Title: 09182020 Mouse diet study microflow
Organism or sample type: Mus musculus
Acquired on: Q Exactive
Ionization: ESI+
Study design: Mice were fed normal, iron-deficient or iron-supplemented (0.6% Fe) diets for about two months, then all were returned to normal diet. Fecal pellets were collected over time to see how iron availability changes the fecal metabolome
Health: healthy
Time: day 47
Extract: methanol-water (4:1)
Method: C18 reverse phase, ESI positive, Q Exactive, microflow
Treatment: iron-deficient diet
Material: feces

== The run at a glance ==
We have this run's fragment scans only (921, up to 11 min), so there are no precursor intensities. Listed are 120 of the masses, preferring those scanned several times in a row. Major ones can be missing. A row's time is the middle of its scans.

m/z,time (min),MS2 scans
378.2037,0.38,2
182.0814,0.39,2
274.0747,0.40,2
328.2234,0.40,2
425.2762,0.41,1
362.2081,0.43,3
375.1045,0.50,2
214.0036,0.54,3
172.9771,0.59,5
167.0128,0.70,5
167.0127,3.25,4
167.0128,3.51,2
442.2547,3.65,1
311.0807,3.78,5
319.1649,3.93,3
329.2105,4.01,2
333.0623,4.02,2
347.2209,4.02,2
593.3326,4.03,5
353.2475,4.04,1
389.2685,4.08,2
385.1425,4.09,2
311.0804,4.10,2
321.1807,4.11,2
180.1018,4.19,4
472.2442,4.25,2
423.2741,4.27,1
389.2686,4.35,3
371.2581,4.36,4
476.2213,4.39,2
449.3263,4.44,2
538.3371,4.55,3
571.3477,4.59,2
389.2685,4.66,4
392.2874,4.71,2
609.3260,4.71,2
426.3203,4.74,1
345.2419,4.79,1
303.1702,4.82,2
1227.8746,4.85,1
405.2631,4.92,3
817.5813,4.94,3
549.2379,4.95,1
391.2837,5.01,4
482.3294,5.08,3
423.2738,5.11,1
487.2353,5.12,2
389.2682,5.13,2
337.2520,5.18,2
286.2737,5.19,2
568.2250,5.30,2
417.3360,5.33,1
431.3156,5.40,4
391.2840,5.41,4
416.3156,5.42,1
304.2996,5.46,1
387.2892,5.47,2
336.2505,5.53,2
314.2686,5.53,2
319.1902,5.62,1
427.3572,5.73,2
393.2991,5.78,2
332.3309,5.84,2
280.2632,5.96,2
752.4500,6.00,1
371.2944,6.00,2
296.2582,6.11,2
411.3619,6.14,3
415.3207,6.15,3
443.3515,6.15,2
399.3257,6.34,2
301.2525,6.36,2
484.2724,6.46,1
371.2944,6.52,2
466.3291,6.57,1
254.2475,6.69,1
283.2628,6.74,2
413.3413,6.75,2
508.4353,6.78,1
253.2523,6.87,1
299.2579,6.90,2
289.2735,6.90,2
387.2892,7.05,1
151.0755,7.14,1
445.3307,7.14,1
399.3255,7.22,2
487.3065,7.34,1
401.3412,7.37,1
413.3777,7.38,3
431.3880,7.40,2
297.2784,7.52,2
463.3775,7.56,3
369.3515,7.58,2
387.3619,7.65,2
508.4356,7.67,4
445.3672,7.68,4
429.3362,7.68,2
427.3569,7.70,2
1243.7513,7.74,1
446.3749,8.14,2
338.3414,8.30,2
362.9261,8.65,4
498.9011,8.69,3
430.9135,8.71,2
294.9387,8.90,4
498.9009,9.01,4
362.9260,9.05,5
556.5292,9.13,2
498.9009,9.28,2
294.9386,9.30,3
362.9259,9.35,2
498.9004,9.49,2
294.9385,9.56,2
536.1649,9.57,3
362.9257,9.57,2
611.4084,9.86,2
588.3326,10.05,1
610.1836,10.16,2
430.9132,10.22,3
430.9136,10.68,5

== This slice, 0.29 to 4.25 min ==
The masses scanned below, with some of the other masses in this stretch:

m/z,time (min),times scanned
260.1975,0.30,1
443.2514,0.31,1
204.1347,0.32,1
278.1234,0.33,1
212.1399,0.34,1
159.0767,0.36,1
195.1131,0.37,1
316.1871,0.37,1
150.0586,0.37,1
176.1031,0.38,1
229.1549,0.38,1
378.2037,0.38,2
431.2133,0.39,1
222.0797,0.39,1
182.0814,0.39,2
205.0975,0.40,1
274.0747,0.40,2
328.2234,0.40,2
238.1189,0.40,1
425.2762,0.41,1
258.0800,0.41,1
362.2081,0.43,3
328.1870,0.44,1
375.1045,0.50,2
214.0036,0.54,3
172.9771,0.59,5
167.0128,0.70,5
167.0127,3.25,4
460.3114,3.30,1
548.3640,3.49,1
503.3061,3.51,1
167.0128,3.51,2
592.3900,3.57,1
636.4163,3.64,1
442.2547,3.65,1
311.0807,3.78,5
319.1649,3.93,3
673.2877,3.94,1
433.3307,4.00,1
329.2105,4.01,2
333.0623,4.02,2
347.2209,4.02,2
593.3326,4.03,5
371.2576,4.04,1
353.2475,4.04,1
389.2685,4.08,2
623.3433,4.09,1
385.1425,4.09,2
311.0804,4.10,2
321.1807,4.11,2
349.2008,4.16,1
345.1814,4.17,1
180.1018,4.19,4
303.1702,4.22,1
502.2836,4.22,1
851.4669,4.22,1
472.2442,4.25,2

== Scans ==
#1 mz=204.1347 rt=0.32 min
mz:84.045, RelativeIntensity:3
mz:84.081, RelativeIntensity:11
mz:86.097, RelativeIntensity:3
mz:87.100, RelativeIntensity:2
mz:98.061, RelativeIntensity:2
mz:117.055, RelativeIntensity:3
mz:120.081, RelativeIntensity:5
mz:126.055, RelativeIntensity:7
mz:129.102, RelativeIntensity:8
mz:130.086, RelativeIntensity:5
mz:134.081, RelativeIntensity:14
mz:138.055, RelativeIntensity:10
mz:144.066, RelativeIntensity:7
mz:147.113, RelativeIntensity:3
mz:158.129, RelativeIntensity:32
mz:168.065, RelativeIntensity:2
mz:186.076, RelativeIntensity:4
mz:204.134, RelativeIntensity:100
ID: Likely formula C8H17N3O3 ([M+H]+, ion C8H18N3O3+). (p = 0.70).
Fragment ions: 84.045 C4H6NO+ loss of C4H12N2O2; 84.081 C5H10N+ loss of C3H8N2O3; 86.097 C5H12N+ loss of C3H6N2O3; 98.061 C5H8NO+ loss of C3H10N2O2; 117.055 C5H9O3+ loss of C3H9N3; 126.055 C6H8NO2+; 129.102 C6H13N2O+ loss of C2H5NO2; 130.086 C6H12NO2+ loss of C2H6N2O; 134.081 C5H12NO3+ loss of C3H6N2; 144.066 C6H10NO3+ loss of C2H8N2; 147.113 C6H15N2O2+ loss of C2H3NO; 158.129 C7H16N3O+ loss of CH2O2; 204.134 C8H18N3O3+ (precursor)

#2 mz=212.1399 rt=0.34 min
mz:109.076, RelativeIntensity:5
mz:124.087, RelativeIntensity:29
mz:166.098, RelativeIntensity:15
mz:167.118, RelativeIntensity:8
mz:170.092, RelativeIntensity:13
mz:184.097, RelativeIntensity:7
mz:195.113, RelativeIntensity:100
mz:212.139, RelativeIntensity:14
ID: Composition C10H18N3O2+; not identified further. (p = 0.98).
Fragment ions: 109.076 C6H9N2+ loss of C4H9NO2; 124.087 C6H10N3+ loss of C4H8O2; 166.098 C8H12N3O+ loss of C2H6O; 167.118 C9H15N2O+ loss of CH3NO; 170.092 C7H12N3O2+ loss of C3H6; 195.113 C10H15N2O2+ loss of NH3; 212.139 C10H18N3O2+ (precursor)

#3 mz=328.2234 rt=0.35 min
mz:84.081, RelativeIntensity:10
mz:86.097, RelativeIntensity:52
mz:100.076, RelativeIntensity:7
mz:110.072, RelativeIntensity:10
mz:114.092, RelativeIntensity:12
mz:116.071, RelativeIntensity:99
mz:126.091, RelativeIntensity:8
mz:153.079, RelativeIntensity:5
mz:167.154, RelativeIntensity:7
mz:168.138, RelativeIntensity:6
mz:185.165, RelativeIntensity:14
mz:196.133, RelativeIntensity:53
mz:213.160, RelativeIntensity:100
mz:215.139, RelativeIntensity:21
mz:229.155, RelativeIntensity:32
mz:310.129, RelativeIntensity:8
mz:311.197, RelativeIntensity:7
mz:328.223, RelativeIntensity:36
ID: Likely formula C16H29N3O4 ([M+H]+, ion C16H30N3O4+). (p = 0.95).
Candidates for C16H29N3O4 [M+H]+, with the chance of each: Val-Leu-Pro, CC(C)CC(NC(=O)C(N)C(C)C)C(=O)N1CCCC1C(=O)O: 15%; Val-Ile-Pro, CCC(C)C(NC(=O)C(N)C(C)C)C(=O)N1CCCC1C(=O)O: 10%; Ile-Val-Pro, CCC(C)C(N)C(=O)NC(C(=O)N1CCCC1C(=O)O)C(C)C: 5%; Leu-Val-Pro, CC(C)CC(N)C(=O)NC(C(=O)N1CCCC1C(=O)O)C(C)C: 5%; other: 65%
Fragment ions: 84.081 C5H10N+; 86.097 C5H12N+; 100.076 C5H10NO+; 110.072 C5H8N3+; 114.092 C6H12NO+; 116.071 C5H10NO2+; 126.091 C7H12NO+; 167.154 C10H19N2+ loss of C6H11NO4; 168.138 C10H18NO+ loss of C6H12N2O3; 185.165 C10H21N2O+ loss of C6H9NO3; 196.133 C11H18NO2+ loss of C5H12N2O2; 213.160 C11H21N2O2+ loss of C5H9NO2; 215.139 C10H19N2O3+ loss of C6H11NO; 229.155 C11H21N2O3+ loss of C5H9NO; 311.197 C16H27N2O4+ loss of NH3; 328.223 C16H30N3O4+ (precursor)

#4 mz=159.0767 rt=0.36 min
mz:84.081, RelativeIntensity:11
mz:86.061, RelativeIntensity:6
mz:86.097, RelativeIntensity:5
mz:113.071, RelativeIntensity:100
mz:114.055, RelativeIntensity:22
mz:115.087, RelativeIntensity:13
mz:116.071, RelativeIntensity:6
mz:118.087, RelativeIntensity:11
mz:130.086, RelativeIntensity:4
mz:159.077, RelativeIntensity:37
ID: Composition C6H11N2O3+; not identified further. (p = 0.99).
Fragment ions: 84.081 C5H10N+ loss of CHNO3; 86.061 C4H8NO+ loss of C2H3NO2; 113.071 C5H9N2O+ loss of CH2O2; 114.055 C5H8NO2+ loss of CH3NO; 115.087 C5H11N2O+ loss of CO2; 116.071 C5H10NO2+ loss of HNCO; 159.077 C6H11N2O3+ (precursor)

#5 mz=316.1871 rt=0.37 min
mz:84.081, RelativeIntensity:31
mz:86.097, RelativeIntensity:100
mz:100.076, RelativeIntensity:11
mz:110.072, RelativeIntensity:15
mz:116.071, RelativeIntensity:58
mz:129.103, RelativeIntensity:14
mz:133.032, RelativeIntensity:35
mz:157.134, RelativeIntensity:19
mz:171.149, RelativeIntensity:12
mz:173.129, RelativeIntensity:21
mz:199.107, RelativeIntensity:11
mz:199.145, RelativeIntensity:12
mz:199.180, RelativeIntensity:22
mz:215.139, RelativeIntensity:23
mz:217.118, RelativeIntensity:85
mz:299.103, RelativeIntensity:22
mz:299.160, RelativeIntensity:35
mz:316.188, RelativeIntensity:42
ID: Likely formula C14H25N3O5 ([M+H]+, ion C14H26N3O5+). (p = 0.80).
Candidates for C14H25N3O5 [M+H]+, with the chance of each: Thr-Val-Pro, CC(C)C(NC(=O)C(N)C(C)O)C(=O)N1CCCC1C(=O)O: 12%; other: 88%
Fragment ions: 84.081 C5H10N+; 86.097 C5H12N+; 100.076 C5H10NO+; 110.072 C5H8N3+; 116.071 C5H10NO2+; 129.103 C6H13N2O+ loss of C8H13NO4; 157.134 C8H17N2O+ loss of C6H9NO4; 171.149 C9H19N2O+ loss of C5H7NO4; 173.129 C8H17N2O2+ loss of C6H9NO3; 199.107 C9H15N2O3+ loss of C5H11NO2; 199.145 C10H19N2O2+ loss of C4H7NO3; 199.180 C11H23N2O+ loss of C3H3NO4; 215.139 C10H19N2O3+ loss of C4H7NO2; 217.118 C9H17N2O4+ loss of C5H9NO; 299.160 C14H23N2O5+ loss of NH3; 316.188 C14H26N3O5+ (precursor)

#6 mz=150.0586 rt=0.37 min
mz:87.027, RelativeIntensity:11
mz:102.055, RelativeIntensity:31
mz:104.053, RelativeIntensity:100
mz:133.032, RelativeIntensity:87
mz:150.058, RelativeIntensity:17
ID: C5H11NO2S, seen as [M+H]+; assigned to Methionine, CSCCC(N)C(=O)O. (p = 0.91).
Candidates for C5H11NO2S [M+H]+, with the chance of each: Methionine, CSCCC(N)C(=O)O: 91%; other: 9%
Fragment ions: 87.027 C4H7S+ loss of CH5NO2; 102.055 C4H8NO2+ loss of CH4S; 104.053 C4H10NS+ loss of CH2O2; 133.032 C5H9O2S+ loss of NH3; 150.058 C5H12NO2S+ (precursor)

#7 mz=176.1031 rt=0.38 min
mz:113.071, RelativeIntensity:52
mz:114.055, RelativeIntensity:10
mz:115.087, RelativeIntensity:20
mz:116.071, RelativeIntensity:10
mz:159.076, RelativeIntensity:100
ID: Putatively Citrulline (C6H13N3O3, [M+H]+): N=C(O)NCCCC(N)C(=O)O.
Fragment ions: 113.071 C5H9N2O+ loss of CH5NO2; 114.055 C5H8NO2+ loss of CH6N2O; 115.087 C5H11N2O+ loss of CH3NO2; 116.071 C5H10NO2+ (*CCCC(N)C(=O)O); 159.076 C6H11N2O3+ loss of NH3

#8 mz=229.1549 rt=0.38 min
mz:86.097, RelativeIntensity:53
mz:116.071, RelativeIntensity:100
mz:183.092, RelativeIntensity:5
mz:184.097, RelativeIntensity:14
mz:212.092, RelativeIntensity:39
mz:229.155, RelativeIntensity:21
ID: Tentatively H-Ile-Pro-OH, CCC(C)C(N)C(=O)N1CCCC1C(=O)O or a related isomer (C11H20N2O3, [M+H]+). (p = 0.52). Class: Carboxylic acids and derivatives.
Fragment ions: 86.097 C5H12N+ loss of C6H9NO3; 116.071 C5H10NO2+ loss of C6H11NO; 184.097 C9H14NO3+ loss of C2H7N; 229.155 C11H21N2O3+ (precursor)

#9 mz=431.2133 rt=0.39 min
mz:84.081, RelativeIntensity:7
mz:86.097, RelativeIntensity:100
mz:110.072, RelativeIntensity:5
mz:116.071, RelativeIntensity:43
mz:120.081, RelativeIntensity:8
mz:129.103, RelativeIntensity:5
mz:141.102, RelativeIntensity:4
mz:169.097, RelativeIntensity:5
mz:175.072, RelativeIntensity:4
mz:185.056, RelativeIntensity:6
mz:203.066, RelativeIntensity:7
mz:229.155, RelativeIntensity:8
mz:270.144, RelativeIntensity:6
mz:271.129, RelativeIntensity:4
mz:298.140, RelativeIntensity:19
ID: Likely formula C18H30N4O8 ([M+H]+, ion C18H31N4O8+). A better scan would help confirm this. (p = 0.91).
Candidates for C18H30N4O8 [M+H]+, with the chance of each: CC(C)CC(NC(=O)C(CO)NC(=O)C(N)CC(=O)O)C(=O)N1CCCC1C(=O)O (in silico): 5%; CCC(C)C(NC(=O)C(CO)NC(=O)C(N)CC(=O)O)C(=O)N1CCCC1C(=O)O (in silico): 5%; CC(C)CC(NC(=O)C(CC(=O)O)NC(=O)C(N)CO)C(=O)N1CCCC1C(=O)O (in silico): 3%; other: 87%
Fragment ions: 84.081 C5H10N+; 86.097 C5H12N+; 110.072 C5H8N3+; 116.071 C5H10NO2+; 120.081 C8H10N+; 129.103 C6H13N2O+; 141.102 C7H13N2O+; 169.097 C8H13N2O2+; 175.072 C6H11N2O4+; 185.056 C7H9N2O4+; 203.066 C7H11N2O5+; 229.155 C11H21N2O3+; 270.144 C12H20N3O4+ loss of C6H11NO4; 271.129 C12H19N2O5+ loss of C6H12N2O3; 298.140 C13H20N3O5+ loss of C5H11NO3

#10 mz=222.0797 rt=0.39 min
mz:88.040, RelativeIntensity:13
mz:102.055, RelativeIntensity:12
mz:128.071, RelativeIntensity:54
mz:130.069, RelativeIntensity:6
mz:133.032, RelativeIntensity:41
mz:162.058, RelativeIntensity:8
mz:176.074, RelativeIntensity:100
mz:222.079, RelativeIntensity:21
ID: Likely formula C8H15NO4S ([M+H]+, ion C8H16NO4S+). (p = 1.00).
Candidates for C8H15NO4S [M+H]+, with the chance of each: 2-(1-carboxyethylamino)-4-methylsulfanylbutanoic acid, CSCCC(NC(C)C(=O)O)C(=O)O: 50%; other: 50%
Fragment ions: 88.040 C3H6NO2+ loss of C5H10O2S; 102.055 C4H8NO2+ loss of C4H8O2S; 128.071 C6H10NO2+ loss of C2H6O2S; 130.069 C6H12NS+ loss of C2H4O4; 133.032 C5H9O2S+ loss of C3H7NO2; 162.058 C6H12NO2S+ loss of C2H4O2; 176.074 C7H14NO2S+ loss of CH2O2; 222.079 C8H16NO4S+ (precursor)

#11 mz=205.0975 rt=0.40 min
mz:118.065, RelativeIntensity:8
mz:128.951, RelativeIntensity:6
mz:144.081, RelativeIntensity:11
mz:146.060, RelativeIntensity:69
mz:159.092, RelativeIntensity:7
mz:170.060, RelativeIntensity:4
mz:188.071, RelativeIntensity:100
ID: Level 2: Tryptophan | C11H12N2O2 | [M+H]+ | NC(Cc1c[nH]c2ccccc12)C(=O)O The spectrum does not separate it from O=C(O)CNCc1c[nH]c2ccccc12.
Fragment ions: 118.065 C8H8N+ loss of C3H5NO2; 144.081 C10H10N+ loss of CH3NO2; 146.060 C9H8NO+ loss of C2H5NO; 159.092 C10H11N2+ loss of CH2O2; 170.060 C11H8NO+ loss of H2O + NH3; 188.071 C11H10NO2+ loss of NH3

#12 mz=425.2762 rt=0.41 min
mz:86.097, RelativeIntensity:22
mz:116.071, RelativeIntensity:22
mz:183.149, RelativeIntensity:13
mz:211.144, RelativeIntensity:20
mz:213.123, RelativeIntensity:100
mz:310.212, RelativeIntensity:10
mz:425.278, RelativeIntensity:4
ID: Likely formula C21H36N4O5 ([M+H]+, ion C21H37N4O5+). (p = 0.94). Class: Polypeptides.
Candidates for C21H36N4O5 [M+H]+, with the chance of each: CC(C)CC(N)C(=O)NC(C(=O)N1CCCC1C(=O)N1CCCC1C(=O)O)C(C)C: 6%; CC(C)CC(NC(=O)C(N)C(C)C)C(=O)N1CCCC1C(=O)N1CCCC1C(=O)O (in silico): 5%; CCC(C)C(NC(=O)C(N)C(C)C)C(=O)N1CCCC1C(=O)N1CCCC1C(=O)O (in silico): 3%; other: 86%
Fragment ions: 86.097 C5H12N+; 116.071 C5H10NO2+; 183.149 C10H19N2O+; 211.144 C11H19N2O2+; 213.123 C10H17N2O3+; 310.212 C16H28N3O3+ loss of C5H9NO2; 425.278 C21H37N4O5+ (precursor)

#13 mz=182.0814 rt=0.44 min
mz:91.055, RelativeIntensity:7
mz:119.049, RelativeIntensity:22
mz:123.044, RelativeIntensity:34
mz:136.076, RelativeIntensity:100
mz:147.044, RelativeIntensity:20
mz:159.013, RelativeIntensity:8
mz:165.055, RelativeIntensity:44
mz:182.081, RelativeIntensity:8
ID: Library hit: Tyrosine; C9H11NO3; [M+H]+; C(=O)(O)C(N)Cc1ccc(O)cc1.
Fragment ions: 91.055 C7H7+ loss of C2H5NO3; 119.049 C8H7O+ loss of CH5NO2; 123.044 C7H7O2+ loss of C2H5NO; 136.076 C8H10NO+ loss of CH2O2; 147.044 C9H7O2+ loss of H2O + NH3; 165.055 C9H9O3+ loss of NH3; 182.081 C9H12NO3+ (precursor)

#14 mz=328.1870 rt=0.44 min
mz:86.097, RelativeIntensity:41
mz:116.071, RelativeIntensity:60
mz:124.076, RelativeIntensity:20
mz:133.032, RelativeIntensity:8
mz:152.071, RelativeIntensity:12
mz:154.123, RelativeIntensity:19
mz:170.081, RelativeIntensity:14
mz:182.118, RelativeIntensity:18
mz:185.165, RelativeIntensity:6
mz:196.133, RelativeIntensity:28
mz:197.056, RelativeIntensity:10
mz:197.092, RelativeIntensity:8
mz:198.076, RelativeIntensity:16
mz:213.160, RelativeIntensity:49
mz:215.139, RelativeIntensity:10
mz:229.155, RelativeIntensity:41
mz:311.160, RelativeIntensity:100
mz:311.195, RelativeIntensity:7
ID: Formula only (level 4): C15H25N3O5, [M+H]+.
Fragment ions: 86.097 C5H12N+; 116.071 C5H10NO2+; 124.076 C7H10NO+; 152.071 C8H10NO2+ loss of C7H16N2O3; 154.123 C9H16NO+ loss of C6H10N2O4; 170.081 C8H12NO3+ loss of C7H14N2O2; 182.118 C10H16NO2+ loss of C5H10N2O3; 185.165 C10H21N2O+ loss of C5H5NO4; 196.133 C11H18NO2+ loss of C4H8N2O3; 197.056 C8H9N2O4+ loss of C7H17NO; 197.092 C9H13N2O3+ loss of C6H13NO2; 198.076 C9H12NO4+ loss of C6H14N2O; 213.160 C11H21N2O2+ loss of C4H5NO3; 215.139 C10H19N2O3+ loss of C5H7NO2; 229.155 C11H21N2O3+ loss of C4H5NO2; 311.160 C15H23N2O5+ loss of NH3

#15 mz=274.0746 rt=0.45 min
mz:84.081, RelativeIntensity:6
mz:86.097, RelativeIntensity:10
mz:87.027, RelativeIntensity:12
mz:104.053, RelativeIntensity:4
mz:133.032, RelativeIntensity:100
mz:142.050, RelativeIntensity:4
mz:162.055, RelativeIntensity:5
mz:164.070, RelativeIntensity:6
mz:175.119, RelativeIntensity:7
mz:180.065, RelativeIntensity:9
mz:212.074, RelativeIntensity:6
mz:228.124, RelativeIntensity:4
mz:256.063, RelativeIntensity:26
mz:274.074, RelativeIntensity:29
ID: Composition C11H16NO5S+; not identified further. (p = 0.93). Class: Carboxylic acids and derivatives.
Fragment ions: 84.081 C5H10N+ loss of C6H6O5S; 86.097 C5H12N+ loss of C6H4O5S; 87.027 C4H7S+ loss of C7H9NO5; 104.053 C4H10NS+ loss of C7H6O5; 133.032 C5H9O2S+ loss of C6H7NO3; 142.050 C6H8NO3+ loss of C5H8O2S; 162.055 C9H8NO2+; 164.070 C9H10NO2+ loss of C2H6O3S; 180.065 C9H10NO3+ loss of C2H6O2S; 212.074 C10H14NO2S+ loss of CH2O3; 274.074 C11H16NO5S+ (precursor)

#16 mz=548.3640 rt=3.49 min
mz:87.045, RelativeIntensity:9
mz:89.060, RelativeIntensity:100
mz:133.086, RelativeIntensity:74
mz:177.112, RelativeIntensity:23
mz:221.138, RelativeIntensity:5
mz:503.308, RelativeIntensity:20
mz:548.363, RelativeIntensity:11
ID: Likely formula C24H50O12 ([M+NH4]+, ion C24H54NO12+). (p = 0.94).
Candidates for C24H50O12 [M+NH4]+, with the chance of each: CCOCCOCCOCCOCCOCCOCCOCCOCCOCCOCCOCCO (in silico): 13%; other: 87%
Fragment ions: 87.045 C4H7O2+; 89.060 C4H9O2+; 133.086 C6H13O3+; 177.112 C8H17O4+; 221.138 C10H21O5+; 503.308 C22H47O12+ loss of C2H7N; 548.363 C24H54NO12+ (precursor)

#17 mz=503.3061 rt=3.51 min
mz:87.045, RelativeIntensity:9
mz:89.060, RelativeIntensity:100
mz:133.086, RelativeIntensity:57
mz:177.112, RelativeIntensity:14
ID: Putatively undecaethylene glycol (C22H46O12, [M+H]+): OCCOCCOCCOCCOCCOCCOCCOCCOCCOCCOCCO.
Fragment ions: 87.045 C4H7O2+; 89.060 C4H9O2+ (*CCOCCO); 133.086 C6H13O3+ (*CCOCCOCCO); 177.112 C8H17O4+ (*CCOCCOCCOCCO)

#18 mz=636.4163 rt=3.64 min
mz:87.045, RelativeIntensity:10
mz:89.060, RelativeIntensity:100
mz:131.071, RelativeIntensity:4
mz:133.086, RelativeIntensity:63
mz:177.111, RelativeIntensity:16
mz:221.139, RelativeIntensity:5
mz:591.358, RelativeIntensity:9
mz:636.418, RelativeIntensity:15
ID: Likely formula C28H58O14 ([M+NH4]+, ion C28H62NO14+). (p = 0.92).
Candidates for C28H58O14 [M+NH4]+, with the chance of each: CCOCCOCCOCCOCCOCCOCCOCCOCCOCCOCCOCCOCCOCCO: 19%; OCCOCCOCCOCCOCCOCCOCCCCOCCOCCOCCOCCOCCOCCO (in silico): 13%; other: 68%
Fragment ions: 87.045 C4H7O2+; 89.060 C4H9O2+; 131.071 C6H11O3+; 133.086 C6H13O3+; 177.111 C8H17O4+; 221.139 C10H21O5+; 591.358 C26H55O14+ loss of C2H7N; 636.418 C28H62NO14+ (precursor)

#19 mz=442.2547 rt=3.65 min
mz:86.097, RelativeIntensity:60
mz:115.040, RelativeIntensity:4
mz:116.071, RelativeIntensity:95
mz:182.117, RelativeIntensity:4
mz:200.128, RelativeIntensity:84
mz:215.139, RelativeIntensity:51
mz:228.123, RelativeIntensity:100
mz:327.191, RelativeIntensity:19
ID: Likely formula C21H35N3O7 ([M+H]+, ion C21H36N3O7+). (p = 0.98).
Candidates for C21H35N3O7 [M+H]+, with the chance of each: CC(C)CC(NC(=O)CCCC(=O)O)C(=O)NC(C(=O)N1CCCC1C(=O)O)C(C)C (in silico): 7%; CCC(C)C(NC(=O)CCCC(=O)O)C(=O)NC(C(=O)N1CCCC1C(=O)O)C(C)C (in silico): 4%; COC(=O)CCC(=O)NC(CC(C)C)C(=O)NC(C(=O)N1CCCC1C(=O)O)C(C)C: 4%; other: 85%
Fragment ions: 86.097 C5H12N+; 115.040 C5H7O3+; 116.071 C5H10NO2+; 182.117 C10H16NO2+; 200.128 C10H18NO3+; 215.139 C10H19N2O3+; 228.123 C11H18NO4+; 327.191 C16H27N2O5+ loss of C5H9NO2

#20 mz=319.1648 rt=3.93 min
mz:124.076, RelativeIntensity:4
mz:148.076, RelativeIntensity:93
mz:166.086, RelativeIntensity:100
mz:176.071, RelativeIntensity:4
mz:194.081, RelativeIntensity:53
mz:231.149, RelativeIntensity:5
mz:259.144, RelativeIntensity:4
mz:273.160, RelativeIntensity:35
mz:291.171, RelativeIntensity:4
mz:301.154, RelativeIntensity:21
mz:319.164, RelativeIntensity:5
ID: Likely formula C17H22N2O4 ([M+H]+, ion C17H23N2O4+). (p = 0.96).
Fragment ions: 124.076 C7H10NO+ loss of C10H13NO3; 148.076 C9H10NO+ loss of C8H13NO3; 166.086 C9H12NO2+ loss of C8H11NO2; 176.071 C10H10NO2+ loss of C7H13NO2; 194.081 C10H12NO3+ loss of C7H11NO; 231.149 C14H19N2O+ loss of C3H4O3; 259.144 C15H19N2O2+ loss of C2H4O2; 273.160 C16H21N2O2+ loss of CH2O2; 291.171 C16H23N2O3+ loss of CO; 301.154 C17H21N2O3+ loss of H2O; 319.164 C17H23N2O4+ (precursor)

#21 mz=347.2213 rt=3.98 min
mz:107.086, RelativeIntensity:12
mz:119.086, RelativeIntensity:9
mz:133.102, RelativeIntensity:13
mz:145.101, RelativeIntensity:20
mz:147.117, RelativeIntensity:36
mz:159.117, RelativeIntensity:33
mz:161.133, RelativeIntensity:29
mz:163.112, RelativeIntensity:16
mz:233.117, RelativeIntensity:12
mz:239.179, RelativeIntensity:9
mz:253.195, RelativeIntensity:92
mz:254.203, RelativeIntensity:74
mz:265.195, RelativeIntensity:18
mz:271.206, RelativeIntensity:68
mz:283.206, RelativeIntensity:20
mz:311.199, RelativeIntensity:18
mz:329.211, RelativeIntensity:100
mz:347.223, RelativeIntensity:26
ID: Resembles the [M+H-H2O]+ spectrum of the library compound (CC1(C(=O)O)CCCC2(C)C1CCC13CC(CCC21)C1(CO)OC31, m/z 317.2111); the precursor differs by +CH2O. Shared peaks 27, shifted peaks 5. That gives C21H31O4+. Treat the relationship as a lead only.
Fragment ions: 107.086 C8H11+; 119.086 C9H11+; 133.102 C10H13+; 145.101 C11H13+; 147.117 C11H15+; 159.117 C12H15+ loss of C9H16O4; 163.112 C11H15O+ loss of C10H16O3; 253.195 C19H25+ loss of C2H6O4; 254.203 C19H26+•; 271.206 C19H27O+ loss of C2H4O3; 283.206 C20H27O+ loss of CH2O2 + H2O; 329.211 C21H29O3+ loss of H2O; 347.223 C21H31O4+ (precursor)

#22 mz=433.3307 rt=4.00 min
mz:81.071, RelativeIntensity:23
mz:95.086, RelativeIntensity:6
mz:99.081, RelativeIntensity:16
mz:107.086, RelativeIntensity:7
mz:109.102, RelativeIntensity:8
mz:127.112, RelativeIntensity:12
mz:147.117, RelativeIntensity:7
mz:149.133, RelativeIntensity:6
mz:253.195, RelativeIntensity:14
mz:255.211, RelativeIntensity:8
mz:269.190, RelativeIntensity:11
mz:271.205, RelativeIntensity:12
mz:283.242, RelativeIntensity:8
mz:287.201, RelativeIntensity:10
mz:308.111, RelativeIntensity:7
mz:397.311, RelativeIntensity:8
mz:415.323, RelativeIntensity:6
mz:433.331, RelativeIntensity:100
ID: Precursor ion composition C27H45O4+; no structure assigned.
Fragment ions: 81.071 C6H9+; 95.086 C7H11+; 99.081 C6H11O+; 107.086 C8H11+; 109.102 C8H13+; 127.112 C8H15O+; 147.117 C11H15+; 149.133 C11H17+; 255.211 C19H27+ loss of C8H18O4; 271.205 C19H27O+ loss of C8H18O3; 283.242 C21H31+ loss of C6H14O4; 287.201 C19H27O2+ loss of C8H18O2; 397.311 C27H41O2+ loss of 2 H2O; 433.331 C27H45O4+ (precursor)

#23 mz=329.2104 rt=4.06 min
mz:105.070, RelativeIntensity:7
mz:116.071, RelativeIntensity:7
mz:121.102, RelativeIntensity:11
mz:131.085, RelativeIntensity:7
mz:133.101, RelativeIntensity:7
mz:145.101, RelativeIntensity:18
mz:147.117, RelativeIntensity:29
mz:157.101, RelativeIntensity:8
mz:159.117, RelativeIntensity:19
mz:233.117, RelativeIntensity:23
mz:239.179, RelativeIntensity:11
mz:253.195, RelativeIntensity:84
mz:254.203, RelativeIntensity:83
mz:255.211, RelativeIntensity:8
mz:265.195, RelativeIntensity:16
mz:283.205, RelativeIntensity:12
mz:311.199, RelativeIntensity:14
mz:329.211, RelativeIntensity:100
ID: Composition C21H29O3+; not identified further. (p = 1.00).
Fragment ions: 105.070 C8H9+; 121.102 C9H13+; 131.085 C10H11+ loss of C11H18O3; 133.101 C10H13+ loss of C11H16O3; 145.101 C11H13+ loss of C10H16O3; 147.117 C11H15+ loss of C10H14O3; 157.101 C12H13+ loss of C9H16O3; 159.117 C12H15+ loss of C9H14O3; 233.117 C14H17O3+ loss of C7H12; 239.179 C18H23+ loss of C3H6O3; 253.195 C19H25+ loss of C2H4O3; 254.203 C19H26+•; 255.211 C19H27+ loss of C2H2O3; 265.195 C20H25+ loss of CH2O2 + H2O; 283.205 C20H27O+ loss of CH2O2; 329.211 C21H29O3+ (precursor)

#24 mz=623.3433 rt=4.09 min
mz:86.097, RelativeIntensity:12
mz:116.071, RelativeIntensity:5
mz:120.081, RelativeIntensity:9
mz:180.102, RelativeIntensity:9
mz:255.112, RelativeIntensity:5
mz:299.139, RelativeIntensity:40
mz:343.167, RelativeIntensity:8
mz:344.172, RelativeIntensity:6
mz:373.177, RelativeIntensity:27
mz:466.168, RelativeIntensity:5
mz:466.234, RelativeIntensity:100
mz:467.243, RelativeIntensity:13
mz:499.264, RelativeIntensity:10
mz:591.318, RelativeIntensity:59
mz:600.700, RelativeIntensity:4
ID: Likely formula C34H46N4O7 ([M+H]+, ion C34H47N4O7+). A better scan would help confirm this. (p = 0.70).
Fragment ions: 86.097 C5H12N+; 116.071 C5H10NO2+; 120.081 C8H10N+; 180.102 C10H14NO2+; 299.139 C17H19N2O3+; 343.167 C19H23N2O4+; 373.177 C20H25N2O5+; 466.234 C26H32N3O5+ loss of C8H15NO2; 467.243 C28H35O6+ loss of C6H12N4O; 591.318 C33H43N4O6+ loss of CH4O

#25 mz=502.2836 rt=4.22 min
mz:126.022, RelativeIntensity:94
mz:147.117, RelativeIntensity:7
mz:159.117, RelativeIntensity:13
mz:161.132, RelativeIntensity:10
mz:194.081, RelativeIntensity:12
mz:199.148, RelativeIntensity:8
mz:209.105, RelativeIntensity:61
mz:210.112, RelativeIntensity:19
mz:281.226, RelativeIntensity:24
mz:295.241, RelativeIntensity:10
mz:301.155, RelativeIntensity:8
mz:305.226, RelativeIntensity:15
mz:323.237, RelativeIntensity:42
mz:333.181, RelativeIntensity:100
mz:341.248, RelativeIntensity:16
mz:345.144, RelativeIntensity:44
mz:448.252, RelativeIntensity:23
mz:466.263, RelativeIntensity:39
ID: Likely formula C25H43NO7S ([M+H]+, ion C25H44NO7S+). (p = 0.91). Class: Steroids and steroid derivatives.
Candidates for C25H43NO7S [M+H]+, with the chance of each: CC(CC(=O)NCCS(=O)(=O)O)C1CCC2C3C(O)C(O)C4CC(O)CCC4(C)C3CCC12C (in silico): 17%; CC12CCC(O)CC1CC(O)C1C2CC(O)C2(C)C(CCCC(=O)NCCS(=O)(=O)O)CCC12: 4%; other: 79%
Fragment ions: 126.022 C2H8NO3S+; 147.117 C11H15+; 159.117 C12H15+; 161.132 C12H17+; 194.081 C10H12NO3+; 199.148 C15H19+; 209.105 C11H15NO3+•; 210.112 C11H16NO3+; 305.226 C23H29+; 323.237 C23H31O+; 341.248 C23H33O2+; 448.252 C25H38NO4S+ loss of 3 H2O; 466.263 C25H40NO5S+ loss of 2 H2O

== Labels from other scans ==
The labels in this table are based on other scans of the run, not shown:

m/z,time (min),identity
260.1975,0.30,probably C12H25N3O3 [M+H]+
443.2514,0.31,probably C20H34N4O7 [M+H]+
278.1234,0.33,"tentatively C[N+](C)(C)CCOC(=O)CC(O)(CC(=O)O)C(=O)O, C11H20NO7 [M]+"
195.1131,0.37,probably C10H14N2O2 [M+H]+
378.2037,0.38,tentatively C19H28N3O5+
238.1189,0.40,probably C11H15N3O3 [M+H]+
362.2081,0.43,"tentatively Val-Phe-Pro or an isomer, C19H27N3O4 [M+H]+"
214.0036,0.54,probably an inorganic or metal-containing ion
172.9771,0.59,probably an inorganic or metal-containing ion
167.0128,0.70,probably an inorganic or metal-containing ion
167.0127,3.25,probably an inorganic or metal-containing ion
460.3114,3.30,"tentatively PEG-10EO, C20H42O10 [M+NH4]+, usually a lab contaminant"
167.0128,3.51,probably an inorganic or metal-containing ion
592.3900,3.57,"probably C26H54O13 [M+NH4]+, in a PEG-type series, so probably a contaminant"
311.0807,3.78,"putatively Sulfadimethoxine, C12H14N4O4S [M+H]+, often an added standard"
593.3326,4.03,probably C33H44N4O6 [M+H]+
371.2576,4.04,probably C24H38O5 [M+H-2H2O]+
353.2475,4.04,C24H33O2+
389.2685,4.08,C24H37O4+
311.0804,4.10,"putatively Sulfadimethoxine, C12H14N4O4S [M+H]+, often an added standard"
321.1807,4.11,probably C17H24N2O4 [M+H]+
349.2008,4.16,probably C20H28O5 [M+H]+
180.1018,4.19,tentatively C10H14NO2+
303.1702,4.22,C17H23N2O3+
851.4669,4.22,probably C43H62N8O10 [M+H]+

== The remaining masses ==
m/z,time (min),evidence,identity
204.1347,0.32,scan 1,probably C8H17N3O3 [M+H]+
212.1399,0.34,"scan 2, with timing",probably [M+NH4]+ of the molecule that gives 195.1131 (C10H14N2O2)
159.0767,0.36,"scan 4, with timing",probably [M+H-NH3]+ of the molecule that gives 176.1031 (putatively Citrulline)
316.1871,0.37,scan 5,probably C14H25N3O5 [M+H]+
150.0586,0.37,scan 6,"Methionine, C5H11NO2S [M+H]+"
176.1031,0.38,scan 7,"putatively Citrulline, C6H13N3O3 [M+H]+"
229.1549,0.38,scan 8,"tentatively H-Ile-Pro-OH or an isomer, C11H20N2O3 [M+H]+"
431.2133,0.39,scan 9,probably C18H30N4O8 [M+H]+
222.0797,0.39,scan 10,probably C8H15NO4S [M+H]+
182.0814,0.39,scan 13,"putatively Tyrosine, C9H11NO3 [M+H]+"
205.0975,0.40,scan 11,"putatively Tryptophan or an isomer, C11H12N2O2 [M+H]+"
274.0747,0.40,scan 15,C11H16NO5S+
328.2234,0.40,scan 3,probably C16H29N3O4 [M+H]+
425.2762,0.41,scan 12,probably C21H36N4O5 [M+H]+
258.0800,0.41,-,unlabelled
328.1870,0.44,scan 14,probably C15H25N3O5 [M+H]+
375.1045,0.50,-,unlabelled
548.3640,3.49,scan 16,"probably C24H50O12 [M+NH4]+, in a PEG-type series, so probably a contaminant"
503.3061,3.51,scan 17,"putatively undecaethylene glycol, C22H46O12 [M+H]+, usually a lab contaminant"
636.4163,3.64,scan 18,"probably C28H58O14 [M+NH4]+, in a PEG-type series, so probably a contaminant"
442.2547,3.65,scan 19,probably C21H35N3O7 [M+H]+
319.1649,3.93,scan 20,probably C17H22N2O4 [M+H]+
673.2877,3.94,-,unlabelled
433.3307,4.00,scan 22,C27H45O4+
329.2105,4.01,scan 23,C21H29O3+
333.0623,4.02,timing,"probably [M+Na]+ of the molecule that gives 311.0804 (putatively Sulfadimethoxine), often an added standard"
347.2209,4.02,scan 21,C21H31O4+
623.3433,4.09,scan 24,probably C34H46N4O7 [M+H]+
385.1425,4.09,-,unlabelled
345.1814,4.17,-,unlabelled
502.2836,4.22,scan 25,probably C25H43NO7S [M+H]+
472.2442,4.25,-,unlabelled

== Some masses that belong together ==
- At 0.37 min, 2 masses probably come from one molecule, C10H14N2O2: 195.1131 [M+H]+ and 212.1399 [M+NH4]+.
- At 0.38 min, 2 masses probably come from one molecule, putatively Citrulline (C6H13N3O3): 176.1031 [M+H]+ and 159.0767 [M+H-NH3]+.
- At 4.10 min, 2 masses probably come from one molecule, putatively Sulfadimethoxine (C12H14N4O4S), often an added standard: 311.0804 [M+H]+ and 333.0623 [M+Na]+.